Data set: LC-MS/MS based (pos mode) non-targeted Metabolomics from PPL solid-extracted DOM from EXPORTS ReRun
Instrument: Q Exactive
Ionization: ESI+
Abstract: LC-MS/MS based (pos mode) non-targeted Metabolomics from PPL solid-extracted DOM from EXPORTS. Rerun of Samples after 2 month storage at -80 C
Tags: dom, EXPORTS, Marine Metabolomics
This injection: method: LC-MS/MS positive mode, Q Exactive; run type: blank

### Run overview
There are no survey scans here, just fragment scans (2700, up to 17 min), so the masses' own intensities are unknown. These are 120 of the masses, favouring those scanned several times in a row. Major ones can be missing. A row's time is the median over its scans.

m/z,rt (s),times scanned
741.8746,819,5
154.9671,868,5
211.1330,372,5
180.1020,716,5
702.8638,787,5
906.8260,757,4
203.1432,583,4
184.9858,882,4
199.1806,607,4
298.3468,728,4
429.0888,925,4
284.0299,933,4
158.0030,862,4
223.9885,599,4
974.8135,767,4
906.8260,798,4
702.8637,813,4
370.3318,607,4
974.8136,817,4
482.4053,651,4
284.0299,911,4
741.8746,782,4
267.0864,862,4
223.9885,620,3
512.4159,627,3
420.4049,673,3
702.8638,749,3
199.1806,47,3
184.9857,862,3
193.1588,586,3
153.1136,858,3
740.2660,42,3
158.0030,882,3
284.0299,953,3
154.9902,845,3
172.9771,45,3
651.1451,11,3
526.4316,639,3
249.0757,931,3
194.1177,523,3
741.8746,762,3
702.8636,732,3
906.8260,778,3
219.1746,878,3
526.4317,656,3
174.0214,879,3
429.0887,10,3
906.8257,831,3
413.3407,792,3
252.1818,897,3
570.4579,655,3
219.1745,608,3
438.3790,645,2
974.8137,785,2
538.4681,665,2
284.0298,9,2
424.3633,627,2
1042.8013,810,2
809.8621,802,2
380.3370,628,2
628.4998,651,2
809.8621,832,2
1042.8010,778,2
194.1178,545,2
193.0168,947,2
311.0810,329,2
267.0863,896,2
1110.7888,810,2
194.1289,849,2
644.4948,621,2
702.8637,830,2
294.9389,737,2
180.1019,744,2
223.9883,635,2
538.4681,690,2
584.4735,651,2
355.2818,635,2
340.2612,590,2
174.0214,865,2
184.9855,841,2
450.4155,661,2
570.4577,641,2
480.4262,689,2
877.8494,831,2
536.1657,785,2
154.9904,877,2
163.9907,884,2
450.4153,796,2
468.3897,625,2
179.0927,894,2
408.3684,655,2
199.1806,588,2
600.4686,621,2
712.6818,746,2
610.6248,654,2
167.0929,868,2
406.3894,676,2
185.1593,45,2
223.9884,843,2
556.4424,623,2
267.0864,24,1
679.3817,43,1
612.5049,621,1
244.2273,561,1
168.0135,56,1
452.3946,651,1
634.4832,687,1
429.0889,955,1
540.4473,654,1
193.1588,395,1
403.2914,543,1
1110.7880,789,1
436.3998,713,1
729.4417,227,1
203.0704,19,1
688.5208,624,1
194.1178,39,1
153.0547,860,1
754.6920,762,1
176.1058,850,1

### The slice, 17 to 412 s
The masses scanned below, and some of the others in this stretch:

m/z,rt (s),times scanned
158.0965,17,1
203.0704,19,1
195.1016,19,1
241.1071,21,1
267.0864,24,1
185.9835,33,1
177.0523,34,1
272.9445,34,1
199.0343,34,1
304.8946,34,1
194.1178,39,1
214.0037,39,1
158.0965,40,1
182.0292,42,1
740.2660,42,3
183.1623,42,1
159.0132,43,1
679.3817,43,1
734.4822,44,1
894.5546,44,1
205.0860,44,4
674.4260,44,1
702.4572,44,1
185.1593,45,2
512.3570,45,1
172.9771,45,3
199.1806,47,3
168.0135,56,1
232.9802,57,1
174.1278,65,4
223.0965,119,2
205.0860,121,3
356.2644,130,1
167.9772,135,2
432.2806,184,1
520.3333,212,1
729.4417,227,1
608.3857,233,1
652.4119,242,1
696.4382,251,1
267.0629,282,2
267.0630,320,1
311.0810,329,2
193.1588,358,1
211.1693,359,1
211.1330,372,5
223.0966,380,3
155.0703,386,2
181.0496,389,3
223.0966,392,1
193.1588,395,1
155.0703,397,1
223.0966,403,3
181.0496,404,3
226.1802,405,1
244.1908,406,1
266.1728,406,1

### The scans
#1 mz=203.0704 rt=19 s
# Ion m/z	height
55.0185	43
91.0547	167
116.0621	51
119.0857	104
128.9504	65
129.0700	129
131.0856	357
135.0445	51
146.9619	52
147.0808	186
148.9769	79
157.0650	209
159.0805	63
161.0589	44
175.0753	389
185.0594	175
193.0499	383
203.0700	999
The ion is C12H11O3+. Confidence 1.00.
Assigned peaks: 55.0185 = C3H3O+ | 91.0547 = C7H7+ | 116.0621 = C9H8+• | 119.0857 = C9H11+ | 129.0700 = C10H9+ | 131.0856 = C10H11+ | 135.0445 = C8H7O2+ | 147.0808 = C10H11O+ | 157.0650 = C11H9O+ | 159.0805 = C11H11O+ | 175.0753 = C11H11O2+ | 185.0594 = C12H9O2+ | 203.0700 = C12H11O3+ (precursor)

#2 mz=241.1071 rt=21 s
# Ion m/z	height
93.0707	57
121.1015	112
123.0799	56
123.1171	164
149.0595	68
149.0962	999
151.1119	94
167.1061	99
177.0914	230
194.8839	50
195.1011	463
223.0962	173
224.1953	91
C12H17O5+; most likely C12H16O5 as [M+H]+. No structure assigned. Confidence 0.96.
Assigned peaks: 93.0707 = C7H9+ | 121.1015 = C9H13+ | 123.0799 = C8H11O+ | 123.1171 = C9H15+ | 149.0595 = C9H9O2+ | 149.0962 = C10H13O+ | 151.1119 = C10H15O+ | 177.0914 = C11H13O2+ | 195.1011 = C11H15O3+ | 223.0962 = C12H15O4+

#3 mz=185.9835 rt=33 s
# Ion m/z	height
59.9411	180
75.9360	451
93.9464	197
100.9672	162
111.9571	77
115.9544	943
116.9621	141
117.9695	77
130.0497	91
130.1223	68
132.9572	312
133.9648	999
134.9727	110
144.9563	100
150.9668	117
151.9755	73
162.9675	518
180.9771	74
Likely inorganic or metal-containing ion. Confidence 0.80.

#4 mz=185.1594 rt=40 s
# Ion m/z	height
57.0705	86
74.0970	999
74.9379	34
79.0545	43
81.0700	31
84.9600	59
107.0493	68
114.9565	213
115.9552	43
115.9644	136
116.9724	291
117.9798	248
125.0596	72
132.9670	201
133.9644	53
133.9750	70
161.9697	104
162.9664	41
No confident formula. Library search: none.

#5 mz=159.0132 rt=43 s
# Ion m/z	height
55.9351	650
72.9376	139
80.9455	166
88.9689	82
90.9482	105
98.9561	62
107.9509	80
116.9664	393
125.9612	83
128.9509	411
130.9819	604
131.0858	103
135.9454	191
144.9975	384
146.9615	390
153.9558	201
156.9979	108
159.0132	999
Likely inorganic or metal-containing ion. Confidence 0.80.

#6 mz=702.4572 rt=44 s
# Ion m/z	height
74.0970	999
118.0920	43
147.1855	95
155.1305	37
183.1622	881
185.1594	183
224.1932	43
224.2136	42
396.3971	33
By mass alone: 74.0970 C4H12N+. Tentative formulas, best first: C40H64NO9+ 0.39. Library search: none.

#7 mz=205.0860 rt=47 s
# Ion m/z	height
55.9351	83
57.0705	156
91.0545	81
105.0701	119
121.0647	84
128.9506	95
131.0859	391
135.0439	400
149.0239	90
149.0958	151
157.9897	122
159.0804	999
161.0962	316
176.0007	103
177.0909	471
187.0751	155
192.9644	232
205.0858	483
The ion is C12H13O3+. Confidence 1.00.
Assigned peaks: 57.0705 = C4H9+ | 91.0545 = C7H7+ | 105.0701 = C8H9+ | 121.0647 = C8H9O+ | 131.0859 = C10H11+ | 135.0439 = C8H7O2+ | 149.0239 = C8H5O3+ | 149.0958 = C10H13O+ | 159.0804 = C11H11O+ | 161.0962 = C11H13O+ | 177.0909 = C11H13O2+ | 187.0751 = C12H11O2+ | 205.0858 = C12H13O3+ (precursor)

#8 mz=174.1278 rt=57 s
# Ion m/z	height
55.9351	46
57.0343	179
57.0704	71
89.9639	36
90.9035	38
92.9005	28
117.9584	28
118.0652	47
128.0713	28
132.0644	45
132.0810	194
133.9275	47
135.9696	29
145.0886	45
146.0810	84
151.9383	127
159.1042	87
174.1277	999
The ion is C12H16N+. This scan alone may not settle the call.

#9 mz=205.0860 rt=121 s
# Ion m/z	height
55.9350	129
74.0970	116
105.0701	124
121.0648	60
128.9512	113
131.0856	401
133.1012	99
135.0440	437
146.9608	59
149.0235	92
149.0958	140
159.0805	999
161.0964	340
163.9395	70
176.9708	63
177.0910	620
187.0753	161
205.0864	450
The ion is C12H13O3+. Confidence 1.00.
Assigned peaks: 105.0701 = C8H9+ | 121.0648 = C8H9O+ | 131.0856 = C10H11+ | 133.1012 = C10H13+ | 135.0440 = C8H7O2+ | 149.0235 = C8H5O3+ | 149.0958 = C10H13O+ | 159.0805 = C11H11O+ | 161.0964 = C11H13O+ | 177.0910 = C11H13O2+ | 187.0753 = C12H11O2+ | 205.0864 = C12H13O3+ (precursor)

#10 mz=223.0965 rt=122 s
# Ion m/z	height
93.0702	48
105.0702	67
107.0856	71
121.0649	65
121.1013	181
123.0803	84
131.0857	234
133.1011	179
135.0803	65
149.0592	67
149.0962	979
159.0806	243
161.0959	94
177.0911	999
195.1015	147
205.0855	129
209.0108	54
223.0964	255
C12H15O4+; most likely C12H14O4 as [M+H]+. No structure assigned. Confidence 0.85.
Assigned peaks: 93.0702 = C7H9+ | 105.0702 = C8H9+ | 107.0856 = C8H11+ | 121.0649 = C8H9O+ | 121.1013 = C9H13+ | 123.0803 = C8H11O+ | 131.0857 = C10H11+ | 133.1011 = C10H13+ | 135.0803 = C9H11O+ | 149.0592 = C9H9O2+ | 149.0962 = C10H13O+ | 159.0806 = C11H11O+ | 161.0959 = C11H13O+ | 177.0911 = C11H13O2+ | 195.1015 = C11H15O3+ | 205.0855 = C12H13O3+ | 223.0964 = C12H15O4+ (precursor)

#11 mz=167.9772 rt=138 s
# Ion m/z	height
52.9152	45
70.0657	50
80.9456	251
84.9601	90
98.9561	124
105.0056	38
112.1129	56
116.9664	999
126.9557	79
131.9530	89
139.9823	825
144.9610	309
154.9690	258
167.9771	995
Likely inorganic or metal-containing ion. Confidence 0.80.

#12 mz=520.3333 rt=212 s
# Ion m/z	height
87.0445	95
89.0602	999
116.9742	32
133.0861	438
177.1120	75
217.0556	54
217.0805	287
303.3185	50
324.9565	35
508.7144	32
C22H46O12, seen as [M+NH4]+; assigned to undecaethylene glycol, OCCOCCOCCOCCOCCOCCOCCOCCOCCOCCOCCO. Confidence 0.93. Likely class: Organooxygen compounds.
Candidates for C22H46O12 [M+NH4]+, with the chance of each: undecaethylene glycol, OCCOCCOCCOCCOCCOCCOCCOCCOCCOCCOCCO, p=0.93 | something else, p=0.07
Assigned peaks: 87.0445 = C4H7O2+ | 89.0602 = C4H9O2+ (*CCOCCO) | 133.0861 = C6H13O3+ (*CCOCCOCCO) | 177.1120 = C8H17O4+ (*CCOCCOCCOCCO) | 217.0556 = C5H13O9+

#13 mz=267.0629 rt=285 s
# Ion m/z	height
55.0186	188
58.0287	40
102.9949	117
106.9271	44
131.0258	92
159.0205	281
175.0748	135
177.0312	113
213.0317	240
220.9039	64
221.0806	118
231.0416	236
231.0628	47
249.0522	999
Tentatively 3-[bis(2-carboxyethyl)phosphoryl]propanoic acid, O=C(O)CCP(=O)(CCC(=O)O)CCC(=O)O (C9H15O7P, [M+H]+). Confidence 0.54. Likely class: Carboxylic acids and derivatives.
Candidates for C9H15O7P [M+H]+, with the chance of each: 3-[bis(2-carboxyethyl)phosphoryl]propanoic acid, O=C(O)CCP(=O)(CCC(=O)O)CCC(=O)O, p=0.54 | something else, p=0.46
Assigned peaks: 55.0186 = C3H3O+ | 159.0205 = C6H8O3P+ | 177.0312 = C6H10O4P+ | 213.0317 = C9H10O4P+ | 231.0416 = C9H12O5P+ | 249.0522 = C9H14O6P+

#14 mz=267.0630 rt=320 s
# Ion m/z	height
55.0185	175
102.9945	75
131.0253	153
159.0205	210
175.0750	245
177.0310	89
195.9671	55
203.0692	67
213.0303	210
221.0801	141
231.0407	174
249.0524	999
Tentatively 3-[bis(2-carboxyethyl)phosphoryl]propanoic acid, O=C(O)CCP(=O)(CCC(=O)O)CCC(=O)O (C9H15O7P, [M+H]+). Confidence 0.54. Likely class: Carboxylic acids and derivatives.
Candidates for C9H15O7P [M+H]+, with the chance of each: 3-[bis(2-carboxyethyl)phosphoryl]propanoic acid, O=C(O)CCP(=O)(CCC(=O)O)CCC(=O)O, p=0.54 | something else, p=0.46
Assigned peaks: 55.0185 = C3H3O+ | 159.0205 = C6H8O3P+ | 177.0310 = C6H10O4P+ | 249.0524 = C9H14O6P+

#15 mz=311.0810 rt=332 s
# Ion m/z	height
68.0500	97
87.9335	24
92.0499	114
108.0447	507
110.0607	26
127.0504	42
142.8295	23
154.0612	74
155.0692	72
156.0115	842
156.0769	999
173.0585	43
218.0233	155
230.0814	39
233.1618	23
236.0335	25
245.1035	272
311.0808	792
Level 2: Sulfadimethoxine | C12H14N4O4S | [M+H]+ | COc1cc(NS(=O)(=O)c2ccc(N)cc2)nc(OC)n1. Compound class: Benzenoids / Benzene and substituted derivatives.
Assigned peaks: 92.0499 = C6H6N+ (*c1ccc(N)cc1) | 108.0447 = C6H6NO+ | 110.0607 = C6H8NO+ | 127.0504 = C5H7N2O2+ | 154.0612 = C6H8N3O2+ (*Nc1cc(OC)nc(OC)n1) | 156.0115 = C6H6NO2S+ (*S(=O)(=O)c1ccc(N)cc1) | 156.0769 = C6H10N3O2+ (*Nc1cc(OC)nc(OC)n1) | 218.0233 = C6H8N3O4S+ (*S(=O)(=O)Nc1cc(OC)nc(OC)n1) | 245.1035 = C12H13N4O2+ | 311.0808 = C12H15N4O4S+ (precursor)

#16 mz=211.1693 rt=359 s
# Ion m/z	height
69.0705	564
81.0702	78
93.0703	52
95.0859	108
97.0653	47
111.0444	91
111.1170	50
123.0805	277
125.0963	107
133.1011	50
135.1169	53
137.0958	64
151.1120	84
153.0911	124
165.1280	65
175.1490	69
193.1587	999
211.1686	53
The ion is C13H23O2+. Confidence 1.00.
Assigned peaks: 69.0705 = C5H9+ | 81.0702 = C6H9+ | 93.0703 = C7H9+ | 95.0859 = C7H11+ | 97.0653 = C6H9O+ | 111.0444 = C6H7O2+ | 111.1170 = C8H15+ | 123.0805 = C8H11O+ | 125.0963 = C8H13O+ | 133.1011 = C10H13+ | 135.1169 = C10H15+ | 137.0958 = C9H13O+ | 151.1120 = C10H15O+ | 153.0911 = C9H13O2+ | 165.1280 = C11H17O+ | 175.1490 = C13H19+ | 193.1587 = C13H21O+ | 211.1686 = C13H23O2+ (precursor)

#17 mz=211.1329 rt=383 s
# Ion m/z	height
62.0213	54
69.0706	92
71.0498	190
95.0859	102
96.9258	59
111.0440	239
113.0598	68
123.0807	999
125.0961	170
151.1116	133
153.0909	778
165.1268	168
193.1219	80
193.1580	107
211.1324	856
The ion is C12H19O3+. Confidence 1.00.
Assigned peaks: 69.0706 = C5H9+ | 71.0498 = C4H7O+ | 95.0859 = C7H11+ | 111.0440 = C6H7O2+ | 113.0598 = C6H9O2+ | 123.0807 = C8H11O+ | 125.0961 = C8H13O+ | 151.1116 = C10H15O+ | 153.0909 = C9H13O2+ | 193.1219 = C12H17O2+ | 211.1324 = C12H19O3+ (precursor)

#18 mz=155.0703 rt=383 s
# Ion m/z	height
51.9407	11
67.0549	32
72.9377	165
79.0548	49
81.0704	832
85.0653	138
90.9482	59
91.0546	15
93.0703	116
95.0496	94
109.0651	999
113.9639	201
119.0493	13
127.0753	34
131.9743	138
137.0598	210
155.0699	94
C8H11O3+; most likely C8H10O3 as [M+H]+. No structure assigned. Confidence 0.75.
Assigned peaks: 79.0548 = C6H7+ | 81.0704 = C6H9+ | 85.0653 = C5H9O+ | 93.0703 = C7H9+ | 95.0496 = C6H7O+ | 109.0651 = C7H9O+ | 137.0598 = C8H9O2+ | 155.0699 = C8H11O3+ (precursor)

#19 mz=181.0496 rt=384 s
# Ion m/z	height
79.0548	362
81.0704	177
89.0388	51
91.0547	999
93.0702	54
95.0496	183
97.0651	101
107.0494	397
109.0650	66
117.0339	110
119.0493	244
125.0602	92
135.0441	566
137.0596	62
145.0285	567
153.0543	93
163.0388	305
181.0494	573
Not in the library, but it fragments like Cantharidin (CC12C(=O)OC(=O)C1(C)C1CCC2O1) offset by -16.0313 = -CH4. Likely C9H8O4, observed as [M+H]+. The formula is firmer than the structure.
Assigned peaks: 79.0548 = C6H7+ | 81.0704 = C6H9+ | 89.0388 = C7H5+ | 91.0547 = C7H7+ | 93.0702 = C7H9+ | 95.0496 = C6H7O+ | 107.0494 = C7H7O+ | 109.0650 = C7H9O+ | 117.0339 = C8H5O+ | 125.0602 = C7H9O2+ | 135.0441 = C8H7O2+ | 137.0596 = C8H9O2+ | 153.0543 = C8H9O3+ | 163.0388 = C9H7O3+ | 181.0494 = C9H9O4+ (precursor)

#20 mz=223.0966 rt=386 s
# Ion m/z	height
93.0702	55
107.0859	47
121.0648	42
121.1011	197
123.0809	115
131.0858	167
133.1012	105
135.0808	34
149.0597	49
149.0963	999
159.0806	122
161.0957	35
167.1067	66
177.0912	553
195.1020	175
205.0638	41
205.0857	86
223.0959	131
C12H15O4+; most likely C12H14O4 as [M+H]+. No structure assigned. Confidence 0.85.
Assigned peaks: 93.0702 = C7H9+ | 107.0859 = C8H11+ | 121.0648 = C8H9O+ | 121.1011 = C9H13+ | 123.0809 = C8H11O+ | 131.0858 = C10H11+ | 133.1012 = C10H13+ | 149.0597 = C9H9O2+ | 149.0963 = C10H13O+ | 159.0806 = C11H11O+ | 167.1067 = C10H15O2+ | 177.0912 = C11H13O2+ | 195.1020 = C11H15O3+ | 205.0857 = C12H13O3+ | 223.0959 = C12H15O4+ (precursor)

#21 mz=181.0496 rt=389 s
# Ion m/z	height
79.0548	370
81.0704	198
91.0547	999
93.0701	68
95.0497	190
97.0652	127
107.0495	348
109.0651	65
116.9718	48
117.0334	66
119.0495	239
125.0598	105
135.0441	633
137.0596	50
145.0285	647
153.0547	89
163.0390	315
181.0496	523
Level 3: related to the [M+H]+ ion of Cantharidin, CC12C(=O)OC(=O)C1(C)C1CCC2O1, with -CH4 (-16.0313 Da). Likely C9H8O4, observed as [M+H]+. The scaffold is a hypothesis.
Assigned peaks: 79.0548 = C6H7+ | 81.0704 = C6H9+ | 91.0547 = C7H7+ | 93.0701 = C7H9+ | 95.0497 = C6H7O+ | 107.0495 = C7H7O+ | 109.0651 = C7H9O+ | 117.0334 = C8H5O+ | 125.0598 = C7H9O2+ | 135.0441 = C8H7O2+ | 137.0596 = C8H9O2+ | 153.0547 = C8H9O3+ | 163.0390 = C9H7O3+ | 181.0496 = C9H9O4+ (precursor)

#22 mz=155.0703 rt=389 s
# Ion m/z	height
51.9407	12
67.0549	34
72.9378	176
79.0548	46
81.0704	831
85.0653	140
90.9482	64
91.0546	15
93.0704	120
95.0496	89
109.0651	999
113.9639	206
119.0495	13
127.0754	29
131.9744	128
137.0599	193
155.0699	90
C8H11O3+; most likely C8H10O3 as [M+H]+. No structure assigned. Confidence 0.75.
Assigned peaks: 79.0548 = C6H7+ | 81.0704 = C6H9+ | 85.0653 = C5H9O+ | 93.0704 = C7H9+ | 95.0496 = C6H7O+ | 109.0651 = C7H9O+ | 137.0599 = C8H9O2+ | 155.0699 = C8H11O3+ (precursor)

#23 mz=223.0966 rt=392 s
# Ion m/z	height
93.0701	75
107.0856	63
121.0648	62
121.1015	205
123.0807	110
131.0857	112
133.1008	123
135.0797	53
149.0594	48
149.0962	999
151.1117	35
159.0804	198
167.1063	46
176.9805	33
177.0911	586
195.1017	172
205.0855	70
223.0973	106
C12H15O4+; most likely C12H14O4 as [M+H]+. No structure assigned. Confidence 0.85.
Assigned peaks: 93.0701 = C7H9+ | 107.0856 = C8H11+ | 121.0648 = C8H9O+ | 121.1015 = C9H13+ | 123.0807 = C8H11O+ | 131.0857 = C10H11+ | 133.1008 = C10H13+ | 149.0594 = C9H9O2+ | 149.0962 = C10H13O+ | 159.0804 = C11H11O+ | 167.1063 = C10H15O2+ | 177.0911 = C11H13O2+ | 195.1017 = C11H15O3+ | 205.0855 = C12H13O3+ | 223.0973 = C12H15O4+ (precursor)

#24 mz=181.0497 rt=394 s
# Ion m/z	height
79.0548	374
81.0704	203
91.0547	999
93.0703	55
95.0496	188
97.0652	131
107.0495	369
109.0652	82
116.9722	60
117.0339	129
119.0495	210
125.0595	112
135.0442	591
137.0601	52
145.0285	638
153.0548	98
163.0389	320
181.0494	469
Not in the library, but it fragments like Cantharidin (CC12C(=O)OC(=O)C1(C)C1CCC2O1) offset by -16.0313 = -CH4. Formula C9H8O4, [M+H]+. The scaffold is a hypothesis.
Assigned peaks: 79.0548 = C6H7+ | 81.0704 = C6H9+ | 91.0547 = C7H7+ | 93.0703 = C7H9+ | 95.0496 = C6H7O+ | 107.0495 = C7H7O+ | 109.0652 = C7H9O+ | 117.0339 = C8H5O+ | 125.0595 = C7H9O2+ | 135.0442 = C8H7O2+ | 137.0601 = C8H9O2+ | 153.0548 = C8H9O3+ | 163.0389 = C9H7O3+ | 181.0494 = C9H9O4+ (precursor)

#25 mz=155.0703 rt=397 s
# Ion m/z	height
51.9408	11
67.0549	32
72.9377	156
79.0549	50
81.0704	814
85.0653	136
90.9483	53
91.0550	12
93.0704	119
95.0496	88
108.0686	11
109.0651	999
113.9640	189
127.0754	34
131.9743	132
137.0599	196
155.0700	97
C8H11O3+; most likely C8H10O3 as [M+H]+. No structure assigned. Confidence 0.75.
Assigned peaks: 79.0549 = C6H7+ | 81.0704 = C6H9+ | 85.0653 = C5H9O+ | 93.0704 = C7H9+ | 95.0496 = C6H7O+ | 109.0651 = C7H9O+ | 137.0599 = C8H9O2+ | 155.0700 = C8H11O3+ (precursor)

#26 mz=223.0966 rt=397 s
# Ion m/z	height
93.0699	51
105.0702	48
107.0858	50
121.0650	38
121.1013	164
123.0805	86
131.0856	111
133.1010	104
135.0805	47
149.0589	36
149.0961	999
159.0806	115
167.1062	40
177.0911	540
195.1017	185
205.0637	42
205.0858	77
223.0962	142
C12H15O4+; most likely C12H14O4 as [M+H]+. No structure assigned. Confidence 0.85.
Assigned peaks: 93.0699 = C7H9+ | 105.0702 = C8H9+ | 107.0858 = C8H11+ | 121.1013 = C9H13+ | 123.0805 = C8H11O+ | 131.0856 = C10H11+ | 133.1010 = C10H13+ | 135.0805 = C9H11O+ | 149.0961 = C10H13O+ | 159.0806 = C11H11O+ | 167.1062 = C10H15O2+ | 177.0911 = C11H13O2+ | 195.1017 = C11H15O3+ | 205.0858 = C12H13O3+ | 223.0962 = C12H15O4+ (precursor)

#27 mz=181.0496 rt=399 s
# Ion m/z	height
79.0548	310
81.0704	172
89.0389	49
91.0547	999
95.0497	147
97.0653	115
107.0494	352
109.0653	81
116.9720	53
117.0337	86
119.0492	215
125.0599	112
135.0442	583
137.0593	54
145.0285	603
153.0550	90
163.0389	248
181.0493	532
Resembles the [M+H]+ spectrum of Cantharidin (CC12C(=O)OC(=O)C1(C)C1CCC2O1, m/z 197.0808); the precursor differs by -CH4. Likely C9H8O4, observed as [M+H]+. The scaffold is a hypothesis.
Assigned peaks: 79.0548 = C6H7+ | 81.0704 = C6H9+ | 89.0389 = C7H5+ | 91.0547 = C7H7+ | 95.0497 = C6H7O+ | 107.0494 = C7H7O+ | 109.0653 = C7H9O+ | 117.0337 = C8H5O+ | 125.0599 = C7H9O2+ | 135.0442 = C8H7O2+ | 137.0593 = C8H9O2+ | 153.0550 = C8H9O3+ | 163.0389 = C9H7O3+ | 181.0493 = C9H9O4+ (precursor)

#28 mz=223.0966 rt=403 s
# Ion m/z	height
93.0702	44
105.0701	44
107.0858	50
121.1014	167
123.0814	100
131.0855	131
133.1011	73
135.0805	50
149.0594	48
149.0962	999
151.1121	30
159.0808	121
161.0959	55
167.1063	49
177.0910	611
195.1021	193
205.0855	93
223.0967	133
C12H15O4+; most likely C12H14O4 as [M+H]+. No structure assigned. Confidence 0.85.
Assigned peaks: 93.0702 = C7H9+ | 105.0701 = C8H9+ | 107.0858 = C8H11+ | 121.1014 = C9H13+ | 123.0814 = C8H11O+ | 131.0855 = C10H11+ | 133.1011 = C10H13+ | 135.0805 = C9H11O+ | 149.0594 = C9H9O2+ | 149.0962 = C10H13O+ | 159.0808 = C11H11O+ | 161.0959 = C11H13O+ | 167.1063 = C10H15O2+ | 177.0910 = C11H13O2+ | 195.1021 = C11H15O3+ | 205.0855 = C12H13O3+ | 223.0967 = C12H15O4+ (precursor)

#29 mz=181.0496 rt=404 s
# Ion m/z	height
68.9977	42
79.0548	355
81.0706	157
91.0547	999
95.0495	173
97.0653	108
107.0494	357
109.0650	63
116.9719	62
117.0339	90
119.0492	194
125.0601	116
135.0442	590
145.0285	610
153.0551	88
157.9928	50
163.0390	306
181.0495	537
Level 3: related to the [M+H]+ ion of Cantharidin, CC12C(=O)OC(=O)C1(C)C1CCC2O1, with -CH4 (-16.0313 Da). Ion C9H9O4+, neutral C9H8O4. The scaffold is a hypothesis.
Assigned peaks: 68.9977 = C3HO2+ | 79.0548 = C6H7+ | 81.0706 = C6H9+ | 91.0547 = C7H7+ | 95.0495 = C6H7O+ | 107.0494 = C7H7O+ | 109.0650 = C7H9O+ | 117.0339 = C8H5O+ | 125.0601 = C7H9O2+ | 135.0442 = C8H7O2+ | 153.0551 = C8H9O3+ | 163.0390 = C9H7O3+ | 181.0495 = C9H9O4+ (precursor)

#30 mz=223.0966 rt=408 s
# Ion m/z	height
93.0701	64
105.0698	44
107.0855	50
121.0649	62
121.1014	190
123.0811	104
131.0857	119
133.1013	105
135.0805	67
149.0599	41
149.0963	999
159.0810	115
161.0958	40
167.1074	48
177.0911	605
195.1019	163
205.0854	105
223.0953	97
C12H15O4+; most likely C12H14O4 as [M+H]+. No structure assigned. Confidence 0.85.
Assigned peaks: 93.0701 = C7H9+ | 105.0698 = C8H9+ | 107.0855 = C8H11+ | 121.0649 = C8H9O+ | 121.1014 = C9H13+ | 123.0811 = C8H11O+ | 131.0857 = C10H11+ | 133.1013 = C10H13+ | 135.0805 = C9H11O+ | 149.0599 = C9H9O2+ | 149.0963 = C10H13O+ | 159.0810 = C11H11O+ | 167.1074 = C10H15O2+ | 177.0911 = C11H13O2+ | 195.1019 = C11H15O3+ | 223.0953 = C12H15O4+ (precursor)

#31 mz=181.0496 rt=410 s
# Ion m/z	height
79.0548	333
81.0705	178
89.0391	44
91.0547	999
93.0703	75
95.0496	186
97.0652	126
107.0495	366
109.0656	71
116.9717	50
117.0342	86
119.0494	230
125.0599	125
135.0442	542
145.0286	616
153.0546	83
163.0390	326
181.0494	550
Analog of Cantharidin (CC12C(=O)OC(=O)C1(C)C1CCC2O1); mass difference -16.0313, -CH4. Formula C9H8O4, [M+H]+. Treat the relationship as a lead only.
Assigned peaks: 79.0548 = C6H7+ | 81.0705 = C6H9+ | 89.0391 = C7H5+ | 91.0547 = C7H7+ | 93.0703 = C7H9+ | 95.0496 = C6H7O+ | 107.0495 = C7H7O+ | 109.0656 = C7H9O+ | 117.0342 = C8H5O+ | 125.0599 = C7H9O2+ | 135.0442 = C8H7O2+ | 153.0546 = C8H9O3+ | 163.0390 = C9H7O3+ | 181.0494 = C9H9O4+ (precursor)

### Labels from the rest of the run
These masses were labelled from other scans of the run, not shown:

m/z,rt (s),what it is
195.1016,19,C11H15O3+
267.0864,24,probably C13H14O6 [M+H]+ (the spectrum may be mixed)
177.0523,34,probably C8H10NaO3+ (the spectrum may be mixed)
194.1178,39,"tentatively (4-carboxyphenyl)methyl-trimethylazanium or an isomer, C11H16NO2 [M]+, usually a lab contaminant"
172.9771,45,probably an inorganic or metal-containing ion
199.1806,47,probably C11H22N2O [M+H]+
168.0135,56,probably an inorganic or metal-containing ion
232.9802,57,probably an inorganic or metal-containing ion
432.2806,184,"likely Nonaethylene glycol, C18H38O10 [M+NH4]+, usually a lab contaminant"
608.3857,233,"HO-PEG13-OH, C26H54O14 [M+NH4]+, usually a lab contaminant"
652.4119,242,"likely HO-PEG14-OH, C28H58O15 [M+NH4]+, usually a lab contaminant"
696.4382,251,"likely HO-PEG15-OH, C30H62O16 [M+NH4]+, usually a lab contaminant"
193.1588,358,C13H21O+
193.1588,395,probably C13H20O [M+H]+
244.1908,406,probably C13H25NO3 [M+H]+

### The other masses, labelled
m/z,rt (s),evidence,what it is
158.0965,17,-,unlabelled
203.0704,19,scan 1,C12H11O3+
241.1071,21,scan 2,probably C12H16O5 [M+H]+
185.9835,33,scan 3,probably an inorganic or metal-containing ion
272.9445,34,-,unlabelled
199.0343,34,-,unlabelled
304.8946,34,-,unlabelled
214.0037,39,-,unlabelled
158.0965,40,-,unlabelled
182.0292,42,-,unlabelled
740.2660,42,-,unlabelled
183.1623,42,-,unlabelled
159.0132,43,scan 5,probably an inorganic or metal-containing ion
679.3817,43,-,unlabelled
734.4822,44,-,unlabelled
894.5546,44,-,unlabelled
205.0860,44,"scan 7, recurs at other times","C12H13O3+ (perhaps background, or a peak's tail)"
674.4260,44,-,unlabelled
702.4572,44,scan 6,unlabelled
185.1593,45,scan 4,unlabelled
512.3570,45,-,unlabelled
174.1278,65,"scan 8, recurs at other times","probably C12H16N+ (perhaps background, or a peak's tail)"
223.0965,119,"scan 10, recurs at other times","probably C12H14O4 [M+H]+ (perhaps background, or a peak's tail)"
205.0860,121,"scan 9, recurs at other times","C12H13O3+ (perhaps background, or a peak's tail)"
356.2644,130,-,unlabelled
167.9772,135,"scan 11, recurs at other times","probably an inorganic or metal-containing ion (perhaps background, or a peak's tail)"
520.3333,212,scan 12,"undecaethylene glycol, C22H46O12 [M+NH4]+, usually a lab contaminant"
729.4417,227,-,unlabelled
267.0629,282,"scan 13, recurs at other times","tentatively 3-[bis(2-carboxyethyl)phosphoryl]propanoic acid, C9H15O7P [M+H]+ (perhaps background, or a peak's tail)"
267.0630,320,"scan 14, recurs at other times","tentatively 3-[bis(2-carboxyethyl)phosphoryl]propanoic acid, C9H15O7P [M+H]+ (perhaps background, or a peak's tail)"
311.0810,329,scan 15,"putatively Sulfadimethoxine, C12H14N4O4S [M+H]+, often an added standard"
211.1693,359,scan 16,C13H23O2+
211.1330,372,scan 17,C12H19O3+
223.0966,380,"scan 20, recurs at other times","probably C12H14O4 [M+H]+ (perhaps background, or a peak's tail)"
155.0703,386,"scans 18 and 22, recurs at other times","probably C8H10O3 [M+H]+ (perhaps background, or a peak's tail)"
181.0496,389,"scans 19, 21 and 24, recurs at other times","probably C9H8O4 [M+H]+ (perhaps background, or a peak's tail)"
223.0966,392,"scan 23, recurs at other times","probably C12H14O4 [M+H]+ (perhaps background, or a peak's tail)"
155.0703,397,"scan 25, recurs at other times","probably C8H10O3 [M+H]+ (perhaps background, or a peak's tail)"
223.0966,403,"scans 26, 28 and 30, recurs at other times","probably C12H14O4 [M+H]+ (perhaps background, or a peak's tail)"
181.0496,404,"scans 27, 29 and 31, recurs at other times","probably C9H8O4 [M+H]+ (perhaps background, or a peak's tail)"
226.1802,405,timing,probably [M+H-H2O]+ of the molecule that gives 244.1908 (C13H25NO3)
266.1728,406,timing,probably [M+Na]+ of the molecule that gives 244.1908 (C13H25NO3)

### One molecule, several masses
- At 406 s, 3 masses probably come from one molecule, C13H25NO3: 244.1908 [M+H]+, 266.1728 [M+Na]+ and 226.1802 [M+H-H2O]+.